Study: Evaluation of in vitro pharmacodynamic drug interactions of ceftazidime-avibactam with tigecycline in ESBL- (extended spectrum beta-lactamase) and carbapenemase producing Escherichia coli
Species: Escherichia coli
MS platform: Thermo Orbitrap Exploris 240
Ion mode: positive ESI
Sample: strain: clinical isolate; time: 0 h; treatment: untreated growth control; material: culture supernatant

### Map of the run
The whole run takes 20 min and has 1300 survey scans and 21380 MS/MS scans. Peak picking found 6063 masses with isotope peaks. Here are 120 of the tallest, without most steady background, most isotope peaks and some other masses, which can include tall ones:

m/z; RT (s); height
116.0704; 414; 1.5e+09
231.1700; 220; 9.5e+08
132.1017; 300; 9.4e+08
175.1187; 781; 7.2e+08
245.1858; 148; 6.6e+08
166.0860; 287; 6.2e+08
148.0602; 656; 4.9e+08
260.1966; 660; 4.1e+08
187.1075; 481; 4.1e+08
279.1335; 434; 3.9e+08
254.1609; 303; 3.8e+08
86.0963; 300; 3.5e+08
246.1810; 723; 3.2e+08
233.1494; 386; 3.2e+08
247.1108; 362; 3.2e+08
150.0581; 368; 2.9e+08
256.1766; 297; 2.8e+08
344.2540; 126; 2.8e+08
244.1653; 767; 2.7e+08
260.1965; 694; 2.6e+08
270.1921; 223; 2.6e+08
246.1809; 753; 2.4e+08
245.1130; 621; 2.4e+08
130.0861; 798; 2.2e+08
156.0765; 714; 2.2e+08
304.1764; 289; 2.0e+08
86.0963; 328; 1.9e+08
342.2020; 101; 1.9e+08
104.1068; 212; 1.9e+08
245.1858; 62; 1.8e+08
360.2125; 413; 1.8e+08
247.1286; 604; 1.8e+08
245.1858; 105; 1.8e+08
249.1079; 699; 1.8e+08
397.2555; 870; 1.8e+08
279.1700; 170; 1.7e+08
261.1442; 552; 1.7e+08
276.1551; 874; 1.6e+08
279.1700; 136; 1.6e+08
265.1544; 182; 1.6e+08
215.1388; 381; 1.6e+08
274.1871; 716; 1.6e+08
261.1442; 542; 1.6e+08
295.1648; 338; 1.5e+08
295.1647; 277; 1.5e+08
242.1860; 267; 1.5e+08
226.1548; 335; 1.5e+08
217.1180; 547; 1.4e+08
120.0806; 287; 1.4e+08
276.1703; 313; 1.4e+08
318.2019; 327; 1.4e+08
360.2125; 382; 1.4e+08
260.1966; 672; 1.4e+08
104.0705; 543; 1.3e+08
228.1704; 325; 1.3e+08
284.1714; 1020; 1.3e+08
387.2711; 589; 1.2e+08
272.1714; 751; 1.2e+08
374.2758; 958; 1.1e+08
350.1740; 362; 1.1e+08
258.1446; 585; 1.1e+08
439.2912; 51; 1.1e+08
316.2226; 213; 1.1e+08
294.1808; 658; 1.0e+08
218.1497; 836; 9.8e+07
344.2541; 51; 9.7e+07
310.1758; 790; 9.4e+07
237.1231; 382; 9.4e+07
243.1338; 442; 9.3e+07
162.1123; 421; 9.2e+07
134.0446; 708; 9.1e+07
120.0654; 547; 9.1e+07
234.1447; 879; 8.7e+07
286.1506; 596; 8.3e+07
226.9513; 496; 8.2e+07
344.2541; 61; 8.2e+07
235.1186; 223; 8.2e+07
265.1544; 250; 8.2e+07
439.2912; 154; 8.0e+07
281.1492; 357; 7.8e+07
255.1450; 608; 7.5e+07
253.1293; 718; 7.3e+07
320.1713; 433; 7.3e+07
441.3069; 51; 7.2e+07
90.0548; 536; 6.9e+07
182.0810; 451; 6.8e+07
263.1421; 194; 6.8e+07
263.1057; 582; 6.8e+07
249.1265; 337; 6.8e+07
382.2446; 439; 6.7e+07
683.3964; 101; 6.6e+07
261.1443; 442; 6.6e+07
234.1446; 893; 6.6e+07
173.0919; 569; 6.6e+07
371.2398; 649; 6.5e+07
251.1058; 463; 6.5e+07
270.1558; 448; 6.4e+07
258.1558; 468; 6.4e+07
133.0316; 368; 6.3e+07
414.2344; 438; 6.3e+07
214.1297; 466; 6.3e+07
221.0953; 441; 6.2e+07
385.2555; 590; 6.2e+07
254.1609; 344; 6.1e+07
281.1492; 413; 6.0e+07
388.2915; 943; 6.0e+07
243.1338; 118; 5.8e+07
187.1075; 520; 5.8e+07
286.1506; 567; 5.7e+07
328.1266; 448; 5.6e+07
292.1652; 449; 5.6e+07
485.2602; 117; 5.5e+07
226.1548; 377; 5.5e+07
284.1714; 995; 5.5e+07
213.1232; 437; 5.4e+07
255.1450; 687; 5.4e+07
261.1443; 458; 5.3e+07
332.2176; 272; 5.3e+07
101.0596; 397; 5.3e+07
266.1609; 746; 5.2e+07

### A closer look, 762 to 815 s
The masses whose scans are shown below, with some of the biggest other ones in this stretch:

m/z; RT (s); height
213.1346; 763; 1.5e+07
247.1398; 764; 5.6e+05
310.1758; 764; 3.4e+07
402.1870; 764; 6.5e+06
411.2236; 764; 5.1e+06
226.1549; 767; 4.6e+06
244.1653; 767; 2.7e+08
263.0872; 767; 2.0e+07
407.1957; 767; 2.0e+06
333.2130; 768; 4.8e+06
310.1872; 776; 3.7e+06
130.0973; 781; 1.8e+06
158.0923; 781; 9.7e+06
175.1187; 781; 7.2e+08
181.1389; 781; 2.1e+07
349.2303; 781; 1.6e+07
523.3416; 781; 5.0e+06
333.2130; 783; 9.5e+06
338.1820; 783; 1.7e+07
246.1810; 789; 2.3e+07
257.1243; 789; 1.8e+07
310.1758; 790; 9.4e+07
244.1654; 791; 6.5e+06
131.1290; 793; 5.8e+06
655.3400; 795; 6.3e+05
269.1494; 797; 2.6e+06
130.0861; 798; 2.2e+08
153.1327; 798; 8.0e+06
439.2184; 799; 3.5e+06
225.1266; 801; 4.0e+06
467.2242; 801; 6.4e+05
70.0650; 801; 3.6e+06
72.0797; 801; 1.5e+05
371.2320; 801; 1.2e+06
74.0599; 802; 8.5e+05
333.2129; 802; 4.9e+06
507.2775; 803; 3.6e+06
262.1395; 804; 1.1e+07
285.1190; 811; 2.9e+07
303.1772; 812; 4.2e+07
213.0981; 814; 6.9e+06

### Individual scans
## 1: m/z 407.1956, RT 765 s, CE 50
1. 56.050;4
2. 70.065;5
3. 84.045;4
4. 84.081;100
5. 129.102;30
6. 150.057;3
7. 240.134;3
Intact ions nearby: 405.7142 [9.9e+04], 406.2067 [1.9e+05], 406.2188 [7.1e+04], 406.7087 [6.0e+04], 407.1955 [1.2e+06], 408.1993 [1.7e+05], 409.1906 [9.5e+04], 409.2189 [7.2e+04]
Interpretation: Tentatively Lys-Glu-Met, CSCCC(NC(=O)C(CCC(=O)O)NC(=O)C(N)CCCCN)C(=O)O or a related isomer (C16H30N4O6S, [M+H]+). Class: Polypeptides.
Peak formulas, by exact mass:
- 70.065 = C4H8N+
- 84.045 = C4H6NO+
- 84.081 = C5H10N+
- 129.102 = C6H13N2O+

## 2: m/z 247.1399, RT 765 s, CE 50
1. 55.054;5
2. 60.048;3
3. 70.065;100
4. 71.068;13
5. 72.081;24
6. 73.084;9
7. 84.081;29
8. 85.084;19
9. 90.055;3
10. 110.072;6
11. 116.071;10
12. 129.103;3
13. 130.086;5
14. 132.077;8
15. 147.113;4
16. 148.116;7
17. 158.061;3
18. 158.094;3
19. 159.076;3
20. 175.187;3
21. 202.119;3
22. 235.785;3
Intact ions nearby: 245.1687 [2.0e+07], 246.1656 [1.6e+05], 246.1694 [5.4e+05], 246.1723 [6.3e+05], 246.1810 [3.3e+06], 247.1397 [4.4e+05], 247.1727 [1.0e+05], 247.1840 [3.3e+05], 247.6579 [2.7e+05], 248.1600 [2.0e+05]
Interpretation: Best ion formula, uncertain: C9H19N4O4+. Class: Carboxylic acids and derivatives. The spectrum may be mixed.
Peak formulas, by exact mass:
- 55.054 = C4H7+
- 70.065 = C4H8N+
- 72.081 = C4H10N+
- 84.081 = C5H10N+
- 110.072 = C5H8N3+
- 116.071 = C5H10NO2+
- 130.086 = C6H12NO2+
- 132.077 = C4H10N3O2+
- 147.113 = C6H15N2O2+

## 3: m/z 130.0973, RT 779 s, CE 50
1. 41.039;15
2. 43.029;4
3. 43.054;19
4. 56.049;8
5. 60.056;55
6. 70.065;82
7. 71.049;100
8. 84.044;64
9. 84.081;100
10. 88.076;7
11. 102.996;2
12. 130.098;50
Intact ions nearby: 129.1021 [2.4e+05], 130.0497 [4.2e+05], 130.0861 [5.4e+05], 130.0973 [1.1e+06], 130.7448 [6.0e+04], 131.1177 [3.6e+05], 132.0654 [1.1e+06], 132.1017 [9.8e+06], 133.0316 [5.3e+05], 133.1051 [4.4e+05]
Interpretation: Ion C5H12N3O+, likely [M+H]+ of C5H11N3O; structure open.
Possible structures (probability):
- 4-guanidinobutanal, N=C(N)NCCCC=O as [M+H]+, p=34%
- 1-(diaminomethylidene)pyrrolidin-1-ium-2-ol, NC(N)=[N+]1CCCC1O as [M+H]+, p=11%
- not listed, p=55%
Peak formulas, by exact mass:
- 41.039 = C3H5+ (loss of C2H7N3O)
- 43.054 = C3H7+ (loss of C2H5N3O)
- 56.049 = C3H6N+ (loss of C2H6N2O)
- 70.065 = C4H8N+ (loss of CH4N2O)
- 71.049 = C4H7O+ (loss of CH5N3)
- 84.044 = C4H6NO+ (loss of CH6N2)
- 88.076 = C4H10NO+ (loss of CH2N2)
- 130.098 = C5H12N3O+ precursor

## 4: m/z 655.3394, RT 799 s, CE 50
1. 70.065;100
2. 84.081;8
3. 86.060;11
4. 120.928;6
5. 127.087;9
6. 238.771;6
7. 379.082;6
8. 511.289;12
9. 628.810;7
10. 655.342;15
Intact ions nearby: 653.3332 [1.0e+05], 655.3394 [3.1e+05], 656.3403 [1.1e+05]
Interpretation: Best ion formula, uncertain: C28H47N8O10+. Class: Polypeptides.
Peak formulas, by exact mass:
- 70.065 = C4H8N+
- 84.081 = C5H10N+
- 86.060 = C4H8NO+
- 127.087 = C6H11N2O+
- 655.342 = C28H47N8O10+ precursor

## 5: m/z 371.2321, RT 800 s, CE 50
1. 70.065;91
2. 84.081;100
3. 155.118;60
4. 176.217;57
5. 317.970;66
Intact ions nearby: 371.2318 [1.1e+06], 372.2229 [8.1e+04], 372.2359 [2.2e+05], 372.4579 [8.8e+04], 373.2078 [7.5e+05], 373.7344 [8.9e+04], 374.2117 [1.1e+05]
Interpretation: Best ion formula, uncertain: C22H31N2O3+. This scan alone may not settle the call.
Peak formulas, by exact mass:
- 70.065 = C4H8N+
- 84.081 = C5H10N+
- 155.118 = C8H15N2O+

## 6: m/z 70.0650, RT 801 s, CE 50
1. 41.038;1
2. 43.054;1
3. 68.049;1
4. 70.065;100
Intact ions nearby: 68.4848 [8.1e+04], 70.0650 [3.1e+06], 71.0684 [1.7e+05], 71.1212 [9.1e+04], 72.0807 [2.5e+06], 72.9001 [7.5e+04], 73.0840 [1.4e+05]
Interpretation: The ion is C4H8N+. May be an in-source fragment.
Peak formulas, by exact mass:
- 41.038 = C3H5+ (loss of CH3N)
- 43.054 = C3H7+ (loss of HCN)
- 70.065 = C4H8N+ precursor

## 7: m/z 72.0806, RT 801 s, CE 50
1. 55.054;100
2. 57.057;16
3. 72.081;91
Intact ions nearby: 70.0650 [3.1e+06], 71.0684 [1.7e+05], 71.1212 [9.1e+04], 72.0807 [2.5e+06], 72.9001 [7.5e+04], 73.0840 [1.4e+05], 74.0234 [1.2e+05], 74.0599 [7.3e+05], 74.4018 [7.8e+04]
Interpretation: The ion is C4H10N+. May be an in-source fragment.
Peak formulas, by exact mass:
- 55.054 = C4H7+ (loss of NH3)
- 72.081 = C4H10N+ precursor

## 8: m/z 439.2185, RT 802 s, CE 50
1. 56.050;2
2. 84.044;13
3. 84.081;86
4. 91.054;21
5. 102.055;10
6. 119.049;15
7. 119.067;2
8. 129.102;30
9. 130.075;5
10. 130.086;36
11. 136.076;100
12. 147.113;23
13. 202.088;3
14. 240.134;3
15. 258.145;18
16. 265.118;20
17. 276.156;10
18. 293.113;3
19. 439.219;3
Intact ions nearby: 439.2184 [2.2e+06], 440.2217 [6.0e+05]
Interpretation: [M+H]+ of C20H30N4O7; probably Tyr-Glu-Lys, NCCCCC(NC(=O)C(CCC(=O)O)NC(=O)C(N)Cc1ccc(O)cc1)C(=O)O or a near isomer. Class: Polypeptides.
Peak formulas, by exact mass:
- 84.044 = C4H6NO+
- 84.081 = C5H10N+
- 91.054 = C7H7+
- 102.055 = C4H8NO2+
- 119.049 = C8H7O+
- 129.102 = C6H13N2O+
- 130.086 = C6H12NO2+
- 136.076 = C8H10NO+
- 147.113 = C6H15N2O2+
- 258.145 = C11H20N3O4+
- 265.118 = C13H17N2O4+
- 276.156 = C11H22N3O5+
- 439.219 = C20H31N4O7+ precursor

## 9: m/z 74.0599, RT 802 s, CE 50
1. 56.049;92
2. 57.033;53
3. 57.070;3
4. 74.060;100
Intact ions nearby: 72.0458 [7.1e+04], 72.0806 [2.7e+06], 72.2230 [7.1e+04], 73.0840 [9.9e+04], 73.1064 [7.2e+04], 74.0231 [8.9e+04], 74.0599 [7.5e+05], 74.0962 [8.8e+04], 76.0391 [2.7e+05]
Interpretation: Ion C3H8NO+, likely [M+H]+ of C3H7NO; structure open.
Possible structures for C3H7NO [M+H]+ (probability):
- Aminoacetone, CC(=O)CN, p=46%
- not listed, p=54%
Peak formulas, by exact mass:
- 56.049 = C3H6N+ (loss of H2O)
- 57.033 = C3H5O+ (loss of NH3)
- 74.060 = C3H8NO+ precursor

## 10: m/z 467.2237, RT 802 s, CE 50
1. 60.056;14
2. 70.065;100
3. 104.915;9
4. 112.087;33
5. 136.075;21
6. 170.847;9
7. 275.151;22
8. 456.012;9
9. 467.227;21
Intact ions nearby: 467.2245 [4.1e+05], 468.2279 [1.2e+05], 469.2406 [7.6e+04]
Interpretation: Tentatively Arg-Tyr-Glu, NC(N)=NCCCC(N)C(=O)NC(Cc1ccc(O)cc1)C(=O)NC(CCC(=O)O)C(=O)O or a related isomer (C20H30N6O7, [M+H]+).
Possible structures for C20H30N6O7 [M+H]+ (probability):
- Arg-Tyr-Glu, NC(N)=NCCCC(N)C(=O)NC(Cc1ccc(O)cc1)C(=O)NC(CCC(=O)O)C(=O)O, p=30%
- not listed, p=70%
Peak formulas, by exact mass:
- 70.065 = C4H8N+
- 112.087 = C5H10N3+
- 136.075 = C8H10NO+
- 275.151 = C14H19N4O2+
- 467.227 = C20H31N6O7+ precursor

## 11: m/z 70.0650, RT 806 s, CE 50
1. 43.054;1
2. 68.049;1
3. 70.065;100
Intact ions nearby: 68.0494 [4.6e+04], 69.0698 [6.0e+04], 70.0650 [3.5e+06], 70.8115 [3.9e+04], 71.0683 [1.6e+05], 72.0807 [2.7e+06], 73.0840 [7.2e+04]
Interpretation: The ion is C4H8N+. May be an in-source fragment.

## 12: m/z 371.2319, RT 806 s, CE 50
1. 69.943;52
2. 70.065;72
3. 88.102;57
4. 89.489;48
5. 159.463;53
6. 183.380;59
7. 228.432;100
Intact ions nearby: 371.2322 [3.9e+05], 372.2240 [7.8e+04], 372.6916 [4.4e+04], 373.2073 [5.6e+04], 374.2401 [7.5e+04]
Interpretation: Best ion formula, uncertain: C22H31N2O3+. This scan alone may not settle the call. Much of the strong signal is not assigned to this ion.

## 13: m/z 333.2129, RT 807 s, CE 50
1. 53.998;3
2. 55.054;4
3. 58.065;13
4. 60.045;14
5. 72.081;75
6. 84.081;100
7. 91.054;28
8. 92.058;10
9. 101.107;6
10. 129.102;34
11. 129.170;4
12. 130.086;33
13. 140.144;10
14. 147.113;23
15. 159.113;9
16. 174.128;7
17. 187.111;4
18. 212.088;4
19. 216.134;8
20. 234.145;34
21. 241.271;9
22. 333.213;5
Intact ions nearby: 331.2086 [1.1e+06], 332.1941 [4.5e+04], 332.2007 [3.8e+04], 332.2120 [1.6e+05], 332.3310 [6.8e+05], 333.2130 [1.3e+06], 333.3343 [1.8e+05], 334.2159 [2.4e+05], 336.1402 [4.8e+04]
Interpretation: Tentatively valylseryllysine, CC(C)C(N)C(=O)NC(CO)C(=O)NC(CCCCN)C(=O)O or a related isomer (C14H28N4O5, [M+H]+). Class: Polypeptides.
Peak formulas, by exact mass:
- 58.065 = C3H8N+
- 60.045 = C2H6NO+
- 72.081 = C4H10N+
- 84.081 = C5H10N+
- 91.054 = C7H7+
- 101.107 = C5H13N2+
- 129.102 = C6H13N2O+
- 130.086 = C6H12NO2+
- 140.144 = C9H18N+
- 147.113 = C6H15N2O2+
- 159.113 = C7H15N2O2+
- 174.128 = C12H16N+
- 216.134 = C9H18N3O3+
- 234.145 = C9H20N3O4+ (loss of C5H9NO)
- 333.213 = C14H29N4O5+ precursor

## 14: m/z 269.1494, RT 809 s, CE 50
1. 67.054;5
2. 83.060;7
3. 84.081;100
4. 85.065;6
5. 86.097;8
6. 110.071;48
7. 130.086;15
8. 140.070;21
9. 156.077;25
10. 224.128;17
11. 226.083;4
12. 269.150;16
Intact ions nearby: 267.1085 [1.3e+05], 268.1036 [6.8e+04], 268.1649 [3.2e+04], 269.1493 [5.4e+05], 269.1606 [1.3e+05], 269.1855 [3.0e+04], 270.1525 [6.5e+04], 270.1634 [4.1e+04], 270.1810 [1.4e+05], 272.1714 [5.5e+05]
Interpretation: Best ion formula, uncertain: C13H21N2O4+. Class: Carboxylic acids and derivatives.
Peak formulas, by exact mass:
- 67.054 = C5H7+
- 83.060 = C4H7N2+
- 84.081 = C5H10N+
- 85.065 = C5H9O+
- 86.097 = C5H12N+
- 130.086 = C6H12NO2+
- 140.070 = C7H10NO2+
- 224.128 = C12H18NO3+ (loss of CH3NO)
- 269.150 = C13H21N2O4+ precursor

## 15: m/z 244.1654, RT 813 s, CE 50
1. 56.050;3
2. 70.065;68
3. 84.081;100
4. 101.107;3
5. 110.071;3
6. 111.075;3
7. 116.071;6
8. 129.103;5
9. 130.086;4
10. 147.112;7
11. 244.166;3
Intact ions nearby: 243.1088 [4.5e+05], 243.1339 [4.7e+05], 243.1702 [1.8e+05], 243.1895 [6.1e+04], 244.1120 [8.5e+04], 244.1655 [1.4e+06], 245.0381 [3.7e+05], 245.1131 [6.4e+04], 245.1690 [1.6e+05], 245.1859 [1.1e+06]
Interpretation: Tentatively Lysylproline, NCCCCC(N)C(=O)N1CCCC1C(=O)O or a related isomer (C11H21N3O3, [M+H]+). Class: Carboxylic acids and derivatives.
Possible structures for C11H21N3O3 [M+H]+ (probability):
- Lysylproline, NCCCCC(N)C(=O)N1CCCC1C(=O)O, p=17%
- prolyllysine, NCCCCC(NC(=O)C1CCCN1)C(=O)O, p=14%
- not listed, p=69%
Peak formulas, by exact mass:
- 70.065 = C4H8N+
- 84.081 = C5H10N+
- 116.071 = C5H10NO2+
- 129.103 = C6H13N2O+
- 147.112 = C6H15N2O2+ (loss of C5H7NO)
- 244.166 = C11H22N3O3+ precursor

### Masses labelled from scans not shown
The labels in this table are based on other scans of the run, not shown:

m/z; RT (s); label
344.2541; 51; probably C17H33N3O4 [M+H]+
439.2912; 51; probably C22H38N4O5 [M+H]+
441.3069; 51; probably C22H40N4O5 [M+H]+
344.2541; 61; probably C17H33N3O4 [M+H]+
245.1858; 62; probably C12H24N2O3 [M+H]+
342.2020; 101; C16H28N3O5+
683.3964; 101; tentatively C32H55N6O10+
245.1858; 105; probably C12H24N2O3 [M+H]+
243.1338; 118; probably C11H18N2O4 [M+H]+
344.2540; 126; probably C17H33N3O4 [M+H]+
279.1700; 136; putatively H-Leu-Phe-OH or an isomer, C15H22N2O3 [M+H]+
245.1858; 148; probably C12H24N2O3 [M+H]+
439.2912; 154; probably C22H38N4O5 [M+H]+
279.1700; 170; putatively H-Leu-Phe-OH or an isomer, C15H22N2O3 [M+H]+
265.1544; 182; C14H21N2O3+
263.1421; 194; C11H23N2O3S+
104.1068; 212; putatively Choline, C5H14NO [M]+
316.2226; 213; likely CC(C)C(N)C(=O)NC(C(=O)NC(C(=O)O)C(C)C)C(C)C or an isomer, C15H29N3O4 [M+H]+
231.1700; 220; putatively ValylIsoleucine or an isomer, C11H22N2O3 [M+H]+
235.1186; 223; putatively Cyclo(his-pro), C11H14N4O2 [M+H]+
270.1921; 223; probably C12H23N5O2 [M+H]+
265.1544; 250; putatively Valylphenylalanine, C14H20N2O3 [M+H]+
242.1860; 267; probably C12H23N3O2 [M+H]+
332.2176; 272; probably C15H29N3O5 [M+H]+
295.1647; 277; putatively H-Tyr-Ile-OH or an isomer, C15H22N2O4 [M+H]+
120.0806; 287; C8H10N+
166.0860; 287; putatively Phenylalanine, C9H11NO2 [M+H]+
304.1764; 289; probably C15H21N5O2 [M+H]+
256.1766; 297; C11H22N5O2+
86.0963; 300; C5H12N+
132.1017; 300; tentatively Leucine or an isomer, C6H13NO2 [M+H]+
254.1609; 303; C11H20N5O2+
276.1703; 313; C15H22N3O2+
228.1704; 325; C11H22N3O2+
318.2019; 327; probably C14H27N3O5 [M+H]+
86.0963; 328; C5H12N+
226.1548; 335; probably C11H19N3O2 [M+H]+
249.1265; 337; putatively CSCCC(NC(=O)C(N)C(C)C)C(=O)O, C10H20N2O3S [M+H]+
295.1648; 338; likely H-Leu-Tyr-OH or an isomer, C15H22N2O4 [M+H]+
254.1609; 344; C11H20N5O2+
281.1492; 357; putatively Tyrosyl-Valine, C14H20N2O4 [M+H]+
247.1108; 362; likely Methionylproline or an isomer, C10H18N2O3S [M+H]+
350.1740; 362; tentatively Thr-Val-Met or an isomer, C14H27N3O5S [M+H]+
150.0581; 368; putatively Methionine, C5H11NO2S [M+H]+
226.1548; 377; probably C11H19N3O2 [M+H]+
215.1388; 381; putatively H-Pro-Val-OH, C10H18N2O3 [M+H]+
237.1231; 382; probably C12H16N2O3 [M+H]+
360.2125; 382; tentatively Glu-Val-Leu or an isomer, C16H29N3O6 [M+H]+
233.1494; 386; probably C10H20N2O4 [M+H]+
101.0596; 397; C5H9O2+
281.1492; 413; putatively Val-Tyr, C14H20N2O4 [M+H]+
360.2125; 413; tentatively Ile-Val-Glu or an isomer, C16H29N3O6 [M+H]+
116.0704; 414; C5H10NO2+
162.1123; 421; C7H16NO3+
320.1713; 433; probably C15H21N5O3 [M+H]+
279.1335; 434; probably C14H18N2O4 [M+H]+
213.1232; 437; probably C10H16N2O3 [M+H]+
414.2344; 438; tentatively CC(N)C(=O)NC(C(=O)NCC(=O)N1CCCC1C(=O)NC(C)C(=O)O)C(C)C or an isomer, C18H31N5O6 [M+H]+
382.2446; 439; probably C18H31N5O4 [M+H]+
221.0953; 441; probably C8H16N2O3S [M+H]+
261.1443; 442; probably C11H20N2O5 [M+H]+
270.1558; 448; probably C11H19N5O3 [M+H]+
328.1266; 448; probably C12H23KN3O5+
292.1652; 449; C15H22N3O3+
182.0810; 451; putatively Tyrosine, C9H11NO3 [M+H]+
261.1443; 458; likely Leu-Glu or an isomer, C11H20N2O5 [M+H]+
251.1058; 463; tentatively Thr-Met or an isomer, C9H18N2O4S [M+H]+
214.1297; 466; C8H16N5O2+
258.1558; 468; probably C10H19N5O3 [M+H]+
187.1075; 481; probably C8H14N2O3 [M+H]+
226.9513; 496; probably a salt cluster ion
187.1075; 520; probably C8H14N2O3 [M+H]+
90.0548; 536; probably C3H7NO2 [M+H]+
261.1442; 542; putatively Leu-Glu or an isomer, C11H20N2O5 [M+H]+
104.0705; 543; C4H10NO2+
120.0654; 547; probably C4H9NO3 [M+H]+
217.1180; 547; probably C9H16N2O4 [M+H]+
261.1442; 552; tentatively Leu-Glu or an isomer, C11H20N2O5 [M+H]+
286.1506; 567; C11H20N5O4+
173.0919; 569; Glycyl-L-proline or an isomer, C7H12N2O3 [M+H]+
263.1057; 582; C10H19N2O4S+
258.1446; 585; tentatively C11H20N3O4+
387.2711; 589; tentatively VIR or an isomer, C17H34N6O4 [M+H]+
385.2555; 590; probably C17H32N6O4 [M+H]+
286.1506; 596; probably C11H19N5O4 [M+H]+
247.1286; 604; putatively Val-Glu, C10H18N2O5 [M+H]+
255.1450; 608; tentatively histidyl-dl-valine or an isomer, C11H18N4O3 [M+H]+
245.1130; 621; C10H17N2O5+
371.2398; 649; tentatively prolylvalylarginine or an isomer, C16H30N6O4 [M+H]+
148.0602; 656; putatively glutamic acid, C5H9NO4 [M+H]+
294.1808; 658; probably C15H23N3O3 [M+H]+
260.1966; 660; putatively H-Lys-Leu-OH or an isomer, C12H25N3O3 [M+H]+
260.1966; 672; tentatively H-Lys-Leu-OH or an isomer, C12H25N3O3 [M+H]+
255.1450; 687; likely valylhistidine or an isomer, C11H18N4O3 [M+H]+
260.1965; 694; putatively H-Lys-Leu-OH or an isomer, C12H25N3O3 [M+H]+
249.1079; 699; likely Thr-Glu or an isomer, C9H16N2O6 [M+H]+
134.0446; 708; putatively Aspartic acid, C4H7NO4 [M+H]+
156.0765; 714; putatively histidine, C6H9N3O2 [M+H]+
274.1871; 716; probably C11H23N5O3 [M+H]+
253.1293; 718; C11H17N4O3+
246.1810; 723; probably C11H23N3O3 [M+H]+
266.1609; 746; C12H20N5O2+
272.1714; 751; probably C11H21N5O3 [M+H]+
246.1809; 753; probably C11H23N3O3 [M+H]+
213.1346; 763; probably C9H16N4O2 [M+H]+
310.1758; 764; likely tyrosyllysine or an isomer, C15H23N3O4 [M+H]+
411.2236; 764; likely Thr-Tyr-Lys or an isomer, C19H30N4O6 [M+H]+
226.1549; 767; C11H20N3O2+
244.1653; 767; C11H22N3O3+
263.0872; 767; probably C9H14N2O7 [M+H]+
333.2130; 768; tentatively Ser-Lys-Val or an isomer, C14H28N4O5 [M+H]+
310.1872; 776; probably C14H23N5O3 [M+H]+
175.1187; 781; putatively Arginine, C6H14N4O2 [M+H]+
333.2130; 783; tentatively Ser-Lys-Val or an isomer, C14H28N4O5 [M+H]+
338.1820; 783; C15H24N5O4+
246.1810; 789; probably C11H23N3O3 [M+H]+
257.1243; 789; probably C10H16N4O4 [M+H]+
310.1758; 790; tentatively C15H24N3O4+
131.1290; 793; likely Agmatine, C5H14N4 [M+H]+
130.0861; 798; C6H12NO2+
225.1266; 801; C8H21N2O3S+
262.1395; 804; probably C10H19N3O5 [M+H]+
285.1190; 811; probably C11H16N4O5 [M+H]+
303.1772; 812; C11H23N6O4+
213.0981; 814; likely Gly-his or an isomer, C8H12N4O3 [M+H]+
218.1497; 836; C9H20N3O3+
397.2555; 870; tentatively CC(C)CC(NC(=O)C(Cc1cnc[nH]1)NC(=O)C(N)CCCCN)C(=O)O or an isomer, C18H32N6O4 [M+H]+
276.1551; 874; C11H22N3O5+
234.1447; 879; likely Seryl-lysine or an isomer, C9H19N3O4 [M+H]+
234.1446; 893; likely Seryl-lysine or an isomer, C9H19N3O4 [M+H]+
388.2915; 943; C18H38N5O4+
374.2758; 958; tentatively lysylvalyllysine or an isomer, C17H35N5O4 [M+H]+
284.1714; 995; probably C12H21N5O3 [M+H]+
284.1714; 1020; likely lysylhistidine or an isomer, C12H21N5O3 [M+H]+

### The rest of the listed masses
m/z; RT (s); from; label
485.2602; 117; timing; probably [2M+H]+ of the molecule that gives 243.1338 (C11H18N2O4)
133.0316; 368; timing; probably [M+H-NH3]+ of the molecule that gives 150.0581 (putatively Methionine)
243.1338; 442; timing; probably [M+H-H2O]+ of the molecule that gives 261.1443 (C11H20N2O5)
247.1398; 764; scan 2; tentatively C9H19N4O4+ (the spectrum may be mixed)
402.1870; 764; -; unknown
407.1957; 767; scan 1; tentatively Lys-Glu-Met or an isomer, C16H30N4O6S [M+H]+
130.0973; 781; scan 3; probably C5H11N3O [M+H]+
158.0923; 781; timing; probably [M+H-NH3]+ of the molecule that gives 175.1187 (putatively Arginine)
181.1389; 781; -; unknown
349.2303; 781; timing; probably [2M+H]+ of the molecule that gives 175.1187 (putatively Arginine)
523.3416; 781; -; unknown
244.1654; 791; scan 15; tentatively Lysylproline or an isomer, C11H21N3O3 [M+H]+
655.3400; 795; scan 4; tentatively C28H47N8O10+
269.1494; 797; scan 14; tentatively C13H21N2O4+
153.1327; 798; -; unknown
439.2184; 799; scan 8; likely Tyr-Glu-Lys or an isomer, C20H30N4O7 [M+H]+
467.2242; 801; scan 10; tentatively Arg-Tyr-Glu or an isomer, C20H30N6O7 [M+H]+
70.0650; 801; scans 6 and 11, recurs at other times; C4H8N+ (perhaps background, or a peak's tail)
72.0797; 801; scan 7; C4H10N+
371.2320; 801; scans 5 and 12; tentatively C22H31N2O3+
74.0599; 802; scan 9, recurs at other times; probably C3H7NO [M+H]+ (perhaps background, or a peak's tail)
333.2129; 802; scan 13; tentatively valylseryllysine or an isomer, C14H28N4O5 [M+H]+
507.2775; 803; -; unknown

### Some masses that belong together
- At 118 s, 2 masses probably come from one molecule, C11H18N2O4: 243.1338 [M+H]+ and 485.2602 [2M+H]+.
- At 368 s, 2 masses probably come from one molecule, putatively Methionine (C5H11NO2S): 150.0581 [M+H]+ and 133.0316 [M+H-NH3]+.
- At 442 s, 2 masses probably come from one molecule, C11H20N2O5: 261.1443 [M+H]+ and 243.1338 [M+H-H2O]+.
- At 781 s, 3 masses probably come from one molecule, putatively Arginine (C6H14N4O2): 175.1187 [M+H]+, 349.2303 [2M+H]+ and 158.0923 [M+H-NH3]+.